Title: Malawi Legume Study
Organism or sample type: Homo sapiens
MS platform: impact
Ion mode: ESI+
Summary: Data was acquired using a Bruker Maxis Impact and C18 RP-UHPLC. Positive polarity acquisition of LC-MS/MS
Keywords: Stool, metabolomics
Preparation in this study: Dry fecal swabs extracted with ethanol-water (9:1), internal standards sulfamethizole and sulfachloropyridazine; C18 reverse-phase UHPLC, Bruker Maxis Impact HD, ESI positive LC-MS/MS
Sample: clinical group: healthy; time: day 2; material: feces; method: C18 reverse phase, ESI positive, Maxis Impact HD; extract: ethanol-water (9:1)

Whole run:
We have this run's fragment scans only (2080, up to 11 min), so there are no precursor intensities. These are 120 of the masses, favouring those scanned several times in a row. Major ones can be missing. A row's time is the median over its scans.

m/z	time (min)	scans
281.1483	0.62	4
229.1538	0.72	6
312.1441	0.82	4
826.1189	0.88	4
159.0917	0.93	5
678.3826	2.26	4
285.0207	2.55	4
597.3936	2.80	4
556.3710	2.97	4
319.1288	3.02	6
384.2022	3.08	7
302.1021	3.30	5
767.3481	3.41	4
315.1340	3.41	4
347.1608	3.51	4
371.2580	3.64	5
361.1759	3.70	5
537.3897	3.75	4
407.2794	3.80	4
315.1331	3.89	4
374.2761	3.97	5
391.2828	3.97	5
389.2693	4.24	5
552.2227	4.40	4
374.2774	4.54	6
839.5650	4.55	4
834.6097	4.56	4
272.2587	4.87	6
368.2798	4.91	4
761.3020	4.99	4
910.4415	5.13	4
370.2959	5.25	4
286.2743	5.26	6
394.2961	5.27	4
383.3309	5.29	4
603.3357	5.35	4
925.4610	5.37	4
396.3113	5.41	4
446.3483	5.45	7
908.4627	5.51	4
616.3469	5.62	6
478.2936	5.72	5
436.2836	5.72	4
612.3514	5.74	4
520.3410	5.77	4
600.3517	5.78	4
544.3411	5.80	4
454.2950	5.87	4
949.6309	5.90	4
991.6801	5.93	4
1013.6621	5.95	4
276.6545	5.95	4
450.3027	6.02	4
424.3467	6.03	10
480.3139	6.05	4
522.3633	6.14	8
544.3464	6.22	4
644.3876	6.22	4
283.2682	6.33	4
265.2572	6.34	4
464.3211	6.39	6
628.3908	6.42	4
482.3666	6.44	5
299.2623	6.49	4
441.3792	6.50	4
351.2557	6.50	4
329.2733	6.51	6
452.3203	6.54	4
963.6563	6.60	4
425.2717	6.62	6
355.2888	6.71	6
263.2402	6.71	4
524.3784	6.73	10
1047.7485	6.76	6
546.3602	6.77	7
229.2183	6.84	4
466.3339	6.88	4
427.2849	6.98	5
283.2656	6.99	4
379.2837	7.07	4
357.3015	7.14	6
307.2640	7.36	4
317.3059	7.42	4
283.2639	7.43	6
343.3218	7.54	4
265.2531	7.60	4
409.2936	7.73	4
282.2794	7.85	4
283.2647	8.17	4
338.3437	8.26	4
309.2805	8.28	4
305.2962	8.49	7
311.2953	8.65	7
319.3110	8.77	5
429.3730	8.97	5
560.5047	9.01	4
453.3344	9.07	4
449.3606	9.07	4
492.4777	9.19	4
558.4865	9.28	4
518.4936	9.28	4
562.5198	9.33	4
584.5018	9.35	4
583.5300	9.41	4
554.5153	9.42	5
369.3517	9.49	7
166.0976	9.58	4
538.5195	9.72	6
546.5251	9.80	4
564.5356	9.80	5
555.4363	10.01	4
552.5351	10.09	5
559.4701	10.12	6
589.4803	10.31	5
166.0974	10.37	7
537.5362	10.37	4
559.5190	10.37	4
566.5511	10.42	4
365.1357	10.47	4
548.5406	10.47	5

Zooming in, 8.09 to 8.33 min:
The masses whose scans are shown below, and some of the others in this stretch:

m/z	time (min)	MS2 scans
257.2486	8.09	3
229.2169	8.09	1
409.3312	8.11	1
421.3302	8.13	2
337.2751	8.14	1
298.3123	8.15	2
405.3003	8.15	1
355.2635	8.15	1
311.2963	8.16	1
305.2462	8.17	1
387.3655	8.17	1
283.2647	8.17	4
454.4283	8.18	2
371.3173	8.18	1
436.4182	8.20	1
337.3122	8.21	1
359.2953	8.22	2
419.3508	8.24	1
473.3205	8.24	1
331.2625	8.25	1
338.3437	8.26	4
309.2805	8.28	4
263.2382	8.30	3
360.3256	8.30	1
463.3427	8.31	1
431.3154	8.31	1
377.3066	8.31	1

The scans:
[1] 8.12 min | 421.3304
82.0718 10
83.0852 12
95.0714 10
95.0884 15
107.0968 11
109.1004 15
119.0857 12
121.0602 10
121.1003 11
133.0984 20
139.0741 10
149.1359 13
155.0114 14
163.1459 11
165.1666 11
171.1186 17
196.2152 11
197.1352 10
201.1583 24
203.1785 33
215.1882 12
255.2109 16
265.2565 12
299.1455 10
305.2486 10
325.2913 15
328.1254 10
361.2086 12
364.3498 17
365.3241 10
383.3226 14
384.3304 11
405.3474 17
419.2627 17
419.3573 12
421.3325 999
Tentative composition C26H45O4+. A better scan would help confirm this.

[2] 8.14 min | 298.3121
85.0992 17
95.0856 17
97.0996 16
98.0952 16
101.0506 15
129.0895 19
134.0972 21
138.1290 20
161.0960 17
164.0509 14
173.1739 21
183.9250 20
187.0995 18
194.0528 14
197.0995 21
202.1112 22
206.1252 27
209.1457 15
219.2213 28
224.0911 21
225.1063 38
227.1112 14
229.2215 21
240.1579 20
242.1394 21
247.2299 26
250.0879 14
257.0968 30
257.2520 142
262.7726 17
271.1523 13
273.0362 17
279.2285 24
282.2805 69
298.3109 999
Tentative composition C19H40NO+.

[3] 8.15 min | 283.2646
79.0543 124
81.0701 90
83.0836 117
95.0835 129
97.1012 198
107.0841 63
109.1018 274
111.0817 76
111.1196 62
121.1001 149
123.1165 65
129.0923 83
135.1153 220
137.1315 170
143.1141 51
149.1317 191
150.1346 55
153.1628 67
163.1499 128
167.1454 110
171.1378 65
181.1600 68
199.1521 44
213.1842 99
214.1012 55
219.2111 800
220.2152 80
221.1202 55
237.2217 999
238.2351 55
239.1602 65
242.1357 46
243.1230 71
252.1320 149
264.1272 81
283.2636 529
Ion C18H35O2+, likely [M+H]+ of C18H34O2; structure open. Class: Fatty Acyls.
Fragment ions: 79.0543 C6H7+; 81.0701 C6H9+; 97.1012 C7H13+; 107.0841 C8H11+; 109.1018 C8H13+; 111.0817 C7H11O+; 121.1001 C9H13+; 123.1165 C9H15+; 129.0923 C7H13O2+; 135.1153 C10H15+; 137.1315 C10H17+; 149.1317 C11H17+; 153.1628 C11H21+; 171.1378 C10H19O2+; 181.1600 C12H21O+; 213.1842 C13H25O2+ (C5H10 lost); 219.2111 C16H27+; 237.2217 C16H29O+ (C2H6O lost); 283.2636 C18H35O2+ (precursor)

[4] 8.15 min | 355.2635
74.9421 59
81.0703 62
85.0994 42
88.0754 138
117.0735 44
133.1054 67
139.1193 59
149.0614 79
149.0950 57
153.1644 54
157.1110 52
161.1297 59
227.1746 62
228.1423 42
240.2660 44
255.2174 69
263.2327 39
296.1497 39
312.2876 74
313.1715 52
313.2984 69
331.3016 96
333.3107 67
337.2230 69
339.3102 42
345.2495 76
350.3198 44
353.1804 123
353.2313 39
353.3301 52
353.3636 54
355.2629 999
Tentative composition C24H35O2+. A better scan would help confirm this.

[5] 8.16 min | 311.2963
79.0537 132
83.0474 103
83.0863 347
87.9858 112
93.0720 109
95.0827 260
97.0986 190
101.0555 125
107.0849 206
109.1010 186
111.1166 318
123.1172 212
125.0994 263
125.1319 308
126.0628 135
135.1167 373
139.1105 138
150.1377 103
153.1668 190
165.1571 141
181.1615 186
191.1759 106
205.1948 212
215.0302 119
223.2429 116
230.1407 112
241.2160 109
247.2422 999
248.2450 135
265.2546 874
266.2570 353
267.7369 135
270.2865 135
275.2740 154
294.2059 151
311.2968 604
Ion C20H39O2+, likely [M+H]+ of C20H38O2; structure open. Class: Fatty Acyls.
Fragment ions: 79.0537 C6H7+; 83.0863 C6H11+; 107.0849 C8H11+; 109.1010 C8H13+; 111.1166 C8H15+; 123.1172 C9H15+; 125.1319 C9H17+; 135.1167 C10H15+; 139.1105 C9H15O+; 223.2429 C16H31+ (C4H8O2 lost); 241.2160 C15H29O2+ (C5H10 lost); 247.2422 C18H31+; 265.2546 C18H33O+ (C2H6O lost); 275.2740 C20H35+ (2 H2O lost); 311.2968 C20H39O2+ (precursor)

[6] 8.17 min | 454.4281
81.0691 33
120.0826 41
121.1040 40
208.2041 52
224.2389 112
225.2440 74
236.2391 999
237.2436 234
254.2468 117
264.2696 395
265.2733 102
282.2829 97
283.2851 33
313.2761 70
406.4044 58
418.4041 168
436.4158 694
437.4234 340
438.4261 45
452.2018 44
ceramide; Cer 28:1;O2; C28H55NO3; [M+H]+.
Fragment ions: 120.0826 C8H10N+; 208.2041 C14H26N+; 224.2389 C15H30N+; 236.2391 C16H30N+; 254.2468 C16H32NO+; 264.2696 C18H34N+; 313.2761 C19H37O3+; 406.4044 C27H52NO+ (CH4O2 lost); 418.4041 C28H52NO+ (2 H2O lost); 436.4158 C28H54NO2+ (H2O lost)

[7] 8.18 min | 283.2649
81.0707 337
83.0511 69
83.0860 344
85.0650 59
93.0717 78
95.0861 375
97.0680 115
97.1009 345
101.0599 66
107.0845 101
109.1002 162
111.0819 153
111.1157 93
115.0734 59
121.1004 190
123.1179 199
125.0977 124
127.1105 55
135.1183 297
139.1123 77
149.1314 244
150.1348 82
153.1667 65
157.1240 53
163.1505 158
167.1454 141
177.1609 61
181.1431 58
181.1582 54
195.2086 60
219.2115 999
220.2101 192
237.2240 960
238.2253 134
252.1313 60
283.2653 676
Ion C18H35O2+, likely [M+H]+ of C18H34O2; structure open. Class: Fatty Acyls.
Fragment ions: 81.0707 C6H9+; 83.0860 C6H11+; 85.0650 C5H9O+; 95.0861 C7H11+; 97.1009 C7H13+; 101.0599 C5H9O2+; 107.0845 C8H11+; 109.1002 C8H13+; 111.0819 C7H11O+; 111.1157 C8H15+; 121.1004 C9H13+; 123.1179 C9H15+; 125.0977 C8H13O+; 127.1105 C8H15O+; 135.1183 C10H15+; 139.1123 C9H15O+; 149.1314 C11H17+; 157.1240 C9H17O2+; 181.1582 C12H21O+; 219.2115 C16H27+; 283.2653 C18H35O2+ (precursor)

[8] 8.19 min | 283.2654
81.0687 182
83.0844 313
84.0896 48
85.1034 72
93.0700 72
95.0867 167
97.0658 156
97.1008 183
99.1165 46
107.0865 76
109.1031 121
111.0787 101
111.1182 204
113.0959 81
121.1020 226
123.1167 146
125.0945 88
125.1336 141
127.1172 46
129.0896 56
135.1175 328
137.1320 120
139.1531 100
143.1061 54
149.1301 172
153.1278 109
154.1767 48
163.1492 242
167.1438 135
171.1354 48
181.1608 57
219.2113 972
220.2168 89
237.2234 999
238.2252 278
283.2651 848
Composition C18H35O2+; not identified further. Class: Fatty Acyls.
Fragment ions: 81.0687 C6H9+; 83.0844 C6H11+; 93.0700 C7H9+; 95.0867 C7H11+; 97.0658 C6H9O+; 97.1008 C7H13+; 99.1165 C7H15+; 107.0865 C8H11+; 111.0787 C7H11O+; 111.1182 C8H15+; 113.0959 C7H13O+; 121.1020 C9H13+; 123.1167 C9H15+; 125.0945 C8H13O+; 125.1336 C9H17+; 129.0896 C7H13O2+; 135.1175 C10H15+; 137.1320 C10H17+; 143.1061 C8H15O2+; 153.1278 C10H17O+; 167.1438 C11H19O+; 219.2113 C16H27+; 237.2234 C16H29O+ (C2H6O lost); 283.2651 C18H35O2+ (precursor)

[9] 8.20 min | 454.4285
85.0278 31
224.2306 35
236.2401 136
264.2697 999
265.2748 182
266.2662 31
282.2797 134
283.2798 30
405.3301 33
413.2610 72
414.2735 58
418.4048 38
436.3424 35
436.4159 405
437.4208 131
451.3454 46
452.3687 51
[M+H]+ of Cer 28:1;O2, C28H55NO3 (rule-based lipid annotation).
Fragment ions: 264.2697 C18H34N+; 282.2797 C18H36NO+; 436.4159 C28H54NO2+ (H2O lost)

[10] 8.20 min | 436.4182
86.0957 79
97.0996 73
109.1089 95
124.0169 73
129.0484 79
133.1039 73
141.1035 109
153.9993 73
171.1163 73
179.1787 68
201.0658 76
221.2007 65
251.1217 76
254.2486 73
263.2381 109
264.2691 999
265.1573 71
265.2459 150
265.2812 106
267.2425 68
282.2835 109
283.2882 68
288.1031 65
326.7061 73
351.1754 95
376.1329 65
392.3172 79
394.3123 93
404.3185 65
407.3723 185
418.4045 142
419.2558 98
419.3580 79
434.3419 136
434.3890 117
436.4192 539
Comes out with scan 6, and together they fit one molecule, C28H55NO3, as [M+H]+ there and [M+H-H2O]+ here. That would make the ion C28H54NO2+.
Fragment ions: 86.0957 C5H12N+; 97.0996 C7H13+; 171.1163 C13H15+; 179.1787 C13H23+; 254.2486 C16H32NO+; 263.2381 C18H31O+; 264.2691 C18H34N+; 418.4045 C28H52NO+ (H2O lost); 436.4192 C28H54NO2+ (precursor)

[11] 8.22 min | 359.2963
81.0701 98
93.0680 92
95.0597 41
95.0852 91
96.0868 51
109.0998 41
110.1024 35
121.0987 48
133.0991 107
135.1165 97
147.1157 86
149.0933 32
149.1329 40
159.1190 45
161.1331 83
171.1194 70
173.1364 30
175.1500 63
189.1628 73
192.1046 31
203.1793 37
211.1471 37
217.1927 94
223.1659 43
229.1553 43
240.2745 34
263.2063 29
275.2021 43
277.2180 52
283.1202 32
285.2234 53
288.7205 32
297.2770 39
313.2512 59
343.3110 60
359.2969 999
Composition C24H39O2+; not identified further.

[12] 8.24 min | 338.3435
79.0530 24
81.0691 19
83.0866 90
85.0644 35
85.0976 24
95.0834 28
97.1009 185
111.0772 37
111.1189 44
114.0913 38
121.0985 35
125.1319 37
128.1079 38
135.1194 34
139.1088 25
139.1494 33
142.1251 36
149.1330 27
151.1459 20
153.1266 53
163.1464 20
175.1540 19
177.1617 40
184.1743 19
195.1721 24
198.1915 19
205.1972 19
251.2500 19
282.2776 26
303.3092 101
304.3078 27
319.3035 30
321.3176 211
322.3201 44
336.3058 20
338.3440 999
Probably FA 22:1 amide, C22H43NO, as [M+H]+.
Fragment ions: 79.0530 C6H7+; 81.0691 C6H9+; 83.0866 C6H11+; 85.0644 C5H9O+; 97.1009 C7H13+; 114.0913 C6H12NO+; 125.1319 C9H17+; 128.1079 C7H14NO+; 139.1494 C10H19+; 149.1330 C11H17+; 153.1266 C10H17O+; 163.1464 C12H19+; 282.2776 C18H36NO+ (C4H8 lost); 321.3176 C22H41O+ (NH3 lost); 338.3440 C22H44NO+ (precursor)

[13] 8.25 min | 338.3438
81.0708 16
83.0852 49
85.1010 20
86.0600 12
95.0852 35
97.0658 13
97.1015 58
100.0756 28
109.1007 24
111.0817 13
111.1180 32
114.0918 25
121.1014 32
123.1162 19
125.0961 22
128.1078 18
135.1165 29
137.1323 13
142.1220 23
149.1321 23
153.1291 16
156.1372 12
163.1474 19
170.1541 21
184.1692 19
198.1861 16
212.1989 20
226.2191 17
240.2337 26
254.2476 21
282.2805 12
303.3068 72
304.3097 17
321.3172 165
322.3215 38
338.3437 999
Lipid FA 22:1 amide (C22H43NO, [M+H]+), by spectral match. Double-bond position and branching are not determined. Class: fatty acid amide.
Fragment ions: 81.0708 C6H9+; 83.0852 C6H11+; 85.1010 C6H13+; 86.0600 C4H8NO+; 95.0852 C7H11+; 97.0658 C6H9O+; 97.1015 C7H13+; 100.0756 C5H10NO+; 109.1007 C8H13+; 111.0817 C7H11O+; 111.1180 C8H15+; 114.0918 C6H12NO+; 121.1014 C9H13+; 123.1162 C9H15+; 125.0961 C8H13O+; 128.1078 C7H14NO+; 135.1165 C10H15+; 137.1323 C10H17+; 142.1220 C8H16NO+; 149.1321 C11H17+; 153.1291 C10H17O+; 156.1372 C9H18NO+; 163.1474 C12H19+; 170.1541 C10H20NO+; 184.1692 C11H22NO+; 198.1861 C12H24NO+; 212.1989 C13H26NO+; 226.2191 C14H28NO+; 240.2337 C15H30NO+ (C7H14 lost); 254.2476 C16H32NO+ (C6H12 lost); 282.2805 C18H36NO+ (C4H8 lost); 303.3068 C22H39+ (H2O + NH3 lost); 321.3172 C22H41O+ (NH3 lost); 338.3437 C22H44NO+ (precursor)

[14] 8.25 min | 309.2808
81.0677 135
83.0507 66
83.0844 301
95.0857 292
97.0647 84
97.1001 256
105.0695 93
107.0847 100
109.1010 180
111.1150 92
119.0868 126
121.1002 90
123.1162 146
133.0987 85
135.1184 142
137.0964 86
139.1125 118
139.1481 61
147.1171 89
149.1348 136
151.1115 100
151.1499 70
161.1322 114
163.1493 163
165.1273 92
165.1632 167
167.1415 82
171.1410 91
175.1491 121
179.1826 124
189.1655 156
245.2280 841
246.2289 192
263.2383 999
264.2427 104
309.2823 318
Tentatively the lipid FA 18:2 ethyl ester (C20H36O2, [M+H]+).
Fragment ions: 83.0507 C5H7O+; 83.0844 C6H11+; 95.0857 C7H11+; 97.0647 C6H9O+; 97.1001 C7H13+; 105.0695 C8H9+; 107.0847 C8H11+; 109.1010 C8H13+; 119.0868 C9H11+; 121.1002 C9H13+; 123.1162 C9H15+; 135.1184 C10H15+; 137.0964 C9H13O+; 139.1125 C9H15O+; 139.1481 C10H19+; 147.1171 C11H15+; 151.1115 C10H15O+; 151.1499 C11H19+; 161.1322 C12H17+; 163.1493 C12H19+; 165.1273 C11H17O+; 165.1632 C12H21+; 167.1415 C11H19O+; 245.2280 C18H29+; 263.2383 C18H31O+ (C2H6O lost); 309.2823 C20H37O2+ (precursor)

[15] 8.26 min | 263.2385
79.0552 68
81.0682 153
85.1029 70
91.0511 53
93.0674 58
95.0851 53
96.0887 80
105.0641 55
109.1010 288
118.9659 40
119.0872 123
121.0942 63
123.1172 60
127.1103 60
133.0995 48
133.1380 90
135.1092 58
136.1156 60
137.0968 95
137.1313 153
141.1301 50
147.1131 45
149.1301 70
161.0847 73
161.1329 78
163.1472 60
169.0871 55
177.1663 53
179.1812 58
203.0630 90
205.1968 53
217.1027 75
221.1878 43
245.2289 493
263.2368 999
Composition C18H31O+; not identified further.
Fragment ions: 79.0552 C6H7+; 81.0682 C6H9+; 85.1029 C6H13+; 95.0851 C7H11+; 109.1010 C8H13+; 119.0872 C9H11+; 123.1172 C9H15+; 127.1103 C8H15O+; 133.0995 C10H13+; 137.0968 C9H13O+; 137.1313 C10H17+; 161.1329 C12H17+; 163.1472 C12H19+; 179.1812 C13H23+ (C5H8O lost); 205.1968 C15H25+ (C3H6O lost); 221.1878 C15H25O+ (C3H6 lost); 245.2289 C18H29+ (H2O lost); 263.2368 C18H31O+ (precursor)

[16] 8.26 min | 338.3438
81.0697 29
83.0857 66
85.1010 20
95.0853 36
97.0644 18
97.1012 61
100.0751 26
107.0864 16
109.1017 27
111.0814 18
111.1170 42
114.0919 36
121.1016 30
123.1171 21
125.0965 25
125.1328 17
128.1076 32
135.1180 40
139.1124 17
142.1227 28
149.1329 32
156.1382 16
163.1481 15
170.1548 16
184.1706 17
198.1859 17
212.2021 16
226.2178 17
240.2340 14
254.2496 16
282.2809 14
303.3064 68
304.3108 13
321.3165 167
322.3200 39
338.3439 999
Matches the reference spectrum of FA 22:1 amide: C22H43NO, ion [M+H]+. The chain is known only by its carbons and double bonds. Class: fatty acid amide.
Fragment ions: 81.0697 C6H9+; 83.0857 C6H11+; 85.1010 C6H13+; 95.0853 C7H11+; 97.0644 C6H9O+; 97.1012 C7H13+; 100.0751 C5H10NO+; 107.0864 C8H11+; 109.1017 C8H13+; 111.0814 C7H11O+; 111.1170 C8H15+; 114.0919 C6H12NO+; 121.1016 C9H13+; 123.1171 C9H15+; 125.0965 C8H13O+; 125.1328 C9H17+; 128.1076 C7H14NO+; 135.1180 C10H15+; 139.1124 C9H15O+; 142.1227 C8H16NO+; 149.1329 C11H17+; 156.1382 C9H18NO+; 163.1481 C12H19+; 170.1548 C10H20NO+; 184.1706 C11H22NO+; 198.1859 C12H24NO+; 212.2021 C13H26NO+; 226.2178 C14H28NO+; 240.2340 C15H30NO+ (C7H14 lost); 254.2496 C16H32NO+ (C6H12 lost); 282.2809 C18H36NO+ (C4H8 lost); 303.3064 C22H39+ (H2O + NH3 lost); 321.3165 C22H41O+ (NH3 lost); 338.3439 C22H44NO+ (precursor)

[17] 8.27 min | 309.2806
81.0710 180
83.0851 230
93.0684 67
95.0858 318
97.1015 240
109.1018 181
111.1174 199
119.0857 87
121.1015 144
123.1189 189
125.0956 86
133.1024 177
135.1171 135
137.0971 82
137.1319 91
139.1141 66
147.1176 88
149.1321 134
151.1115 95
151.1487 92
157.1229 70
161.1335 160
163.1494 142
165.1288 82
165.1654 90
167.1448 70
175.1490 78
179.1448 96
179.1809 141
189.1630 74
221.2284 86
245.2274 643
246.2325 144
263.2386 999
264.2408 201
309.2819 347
Tentatively the lipid FA 18:2 ethyl ester (C20H36O2, [M+H]+).
Fragment ions: 81.0710 C6H9+; 83.0851 C6H11+; 93.0684 C7H9+; 95.0858 C7H11+; 97.1015 C7H13+; 109.1018 C8H13+; 111.1174 C8H15+; 119.0857 C9H11+; 121.1015 C9H13+; 125.0956 C8H13O+; 133.1024 C10H13+; 135.1171 C10H15+; 137.0971 C9H13O+; 137.1319 C10H17+; 147.1176 C11H15+; 149.1321 C11H17+; 151.1115 C10H15O+; 151.1487 C11H19+; 157.1229 C9H17O2+; 161.1335 C12H17+; 163.1494 C12H19+; 165.1288 C11H17O+; 165.1654 C12H21+; 167.1448 C11H19O+; 179.1448 C12H19O+; 179.1809 C13H23+; 221.2284 C16H29+ (C4H8O2 lost); 245.2274 C18H29+; 263.2386 C18H31O+ (C2H6O lost); 309.2819 C20H37O2+ (precursor)

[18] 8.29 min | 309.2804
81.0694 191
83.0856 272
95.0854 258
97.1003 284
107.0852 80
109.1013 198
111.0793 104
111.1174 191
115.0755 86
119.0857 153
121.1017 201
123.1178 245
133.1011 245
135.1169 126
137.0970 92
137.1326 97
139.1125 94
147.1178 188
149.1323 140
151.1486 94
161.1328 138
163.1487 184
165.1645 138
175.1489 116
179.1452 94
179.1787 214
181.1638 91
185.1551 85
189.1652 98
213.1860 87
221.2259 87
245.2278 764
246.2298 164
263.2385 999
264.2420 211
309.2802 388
Tentatively the lipid FA 18:2 ethyl ester (C20H36O2, [M+H]+).
Fragment ions: 81.0694 C6H9+; 83.0856 C6H11+; 95.0854 C7H11+; 97.1003 C7H13+; 107.0852 C8H11+; 109.1013 C8H13+; 111.0793 C7H11O+; 111.1174 C8H15+; 115.0755 C6H11O2+; 119.0857 C9H11+; 121.1017 C9H13+; 123.1178 C9H15+; 133.1011 C10H13+; 135.1169 C10H15+; 137.0970 C9H13O+; 137.1326 C10H17+; 139.1125 C9H15O+; 147.1178 C11H15+; 149.1323 C11H17+; 151.1486 C11H19+; 161.1328 C12H17+; 163.1487 C12H19+; 165.1645 C12H21+; 179.1787 C13H23+; 185.1551 C11H21O2+; 213.1860 C13H25O2+ (C7H12 lost); 221.2259 C16H29+ (C4H8O2 lost); 245.2278 C18H29+; 263.2385 C18H31O+ (C2H6O lost); 309.2802 C20H37O2+ (precursor)

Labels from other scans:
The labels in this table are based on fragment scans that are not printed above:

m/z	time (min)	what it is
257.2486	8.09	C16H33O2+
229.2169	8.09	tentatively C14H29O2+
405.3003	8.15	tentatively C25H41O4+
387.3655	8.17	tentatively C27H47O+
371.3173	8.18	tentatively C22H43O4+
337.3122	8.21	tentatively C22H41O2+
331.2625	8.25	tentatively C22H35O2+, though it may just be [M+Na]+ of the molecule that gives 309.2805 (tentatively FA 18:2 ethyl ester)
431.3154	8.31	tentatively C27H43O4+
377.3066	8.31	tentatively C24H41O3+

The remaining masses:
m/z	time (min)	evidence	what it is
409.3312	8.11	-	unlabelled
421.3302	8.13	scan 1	tentatively C26H45O4+
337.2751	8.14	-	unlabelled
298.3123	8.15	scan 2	tentatively C19H40NO+
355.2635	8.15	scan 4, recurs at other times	tentatively C24H35O2+ (perhaps background, or a peak's tail)
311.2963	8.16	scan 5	probably C20H38O2 [M+H]+
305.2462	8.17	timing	probably [M+Na]+ of the molecule that gives 283.2647 (C18H34O2)
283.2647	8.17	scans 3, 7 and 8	probably C18H34O2 [M+H]+
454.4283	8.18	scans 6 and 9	Cer 28:1;O2, C28H55NO3 [M+H]+
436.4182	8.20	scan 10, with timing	probably [M+H-H2O]+ of the molecule that gives 454.4283 (Cer 28:1;O2)
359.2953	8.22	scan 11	probably C24H39O2+
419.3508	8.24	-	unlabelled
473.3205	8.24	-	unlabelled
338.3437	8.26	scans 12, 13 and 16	likely FA 22:1 amide, C22H43NO [M+H]+, usually a lab contaminant
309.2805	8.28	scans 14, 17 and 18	tentatively FA 18:2 ethyl ester, C20H36O2 [M+H]+
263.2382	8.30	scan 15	C18H31O+
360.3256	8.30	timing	probably [M+Na]+ of the molecule that gives 338.3437 (likely FA 22:1 amide), usually a lab contaminant
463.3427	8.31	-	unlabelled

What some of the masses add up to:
- At 8.17 min, 2 masses probably come from one molecule, C18H34O2: 283.2647 [M+H]+ and 305.2462 [M+Na]+.
- At 8.18 min, 2 masses probably come from one molecule, Cer 28:1;O2 (C28H55NO3): 454.4283 [M+H]+ and 436.4182 [M+H-H2O]+.
- At 8.26 min, 2 masses probably come from one molecule, likely FA 22:1 amide (C22H43NO), usually a lab contaminant: 338.3437 [M+H]+ and 360.3256 [M+Na]+.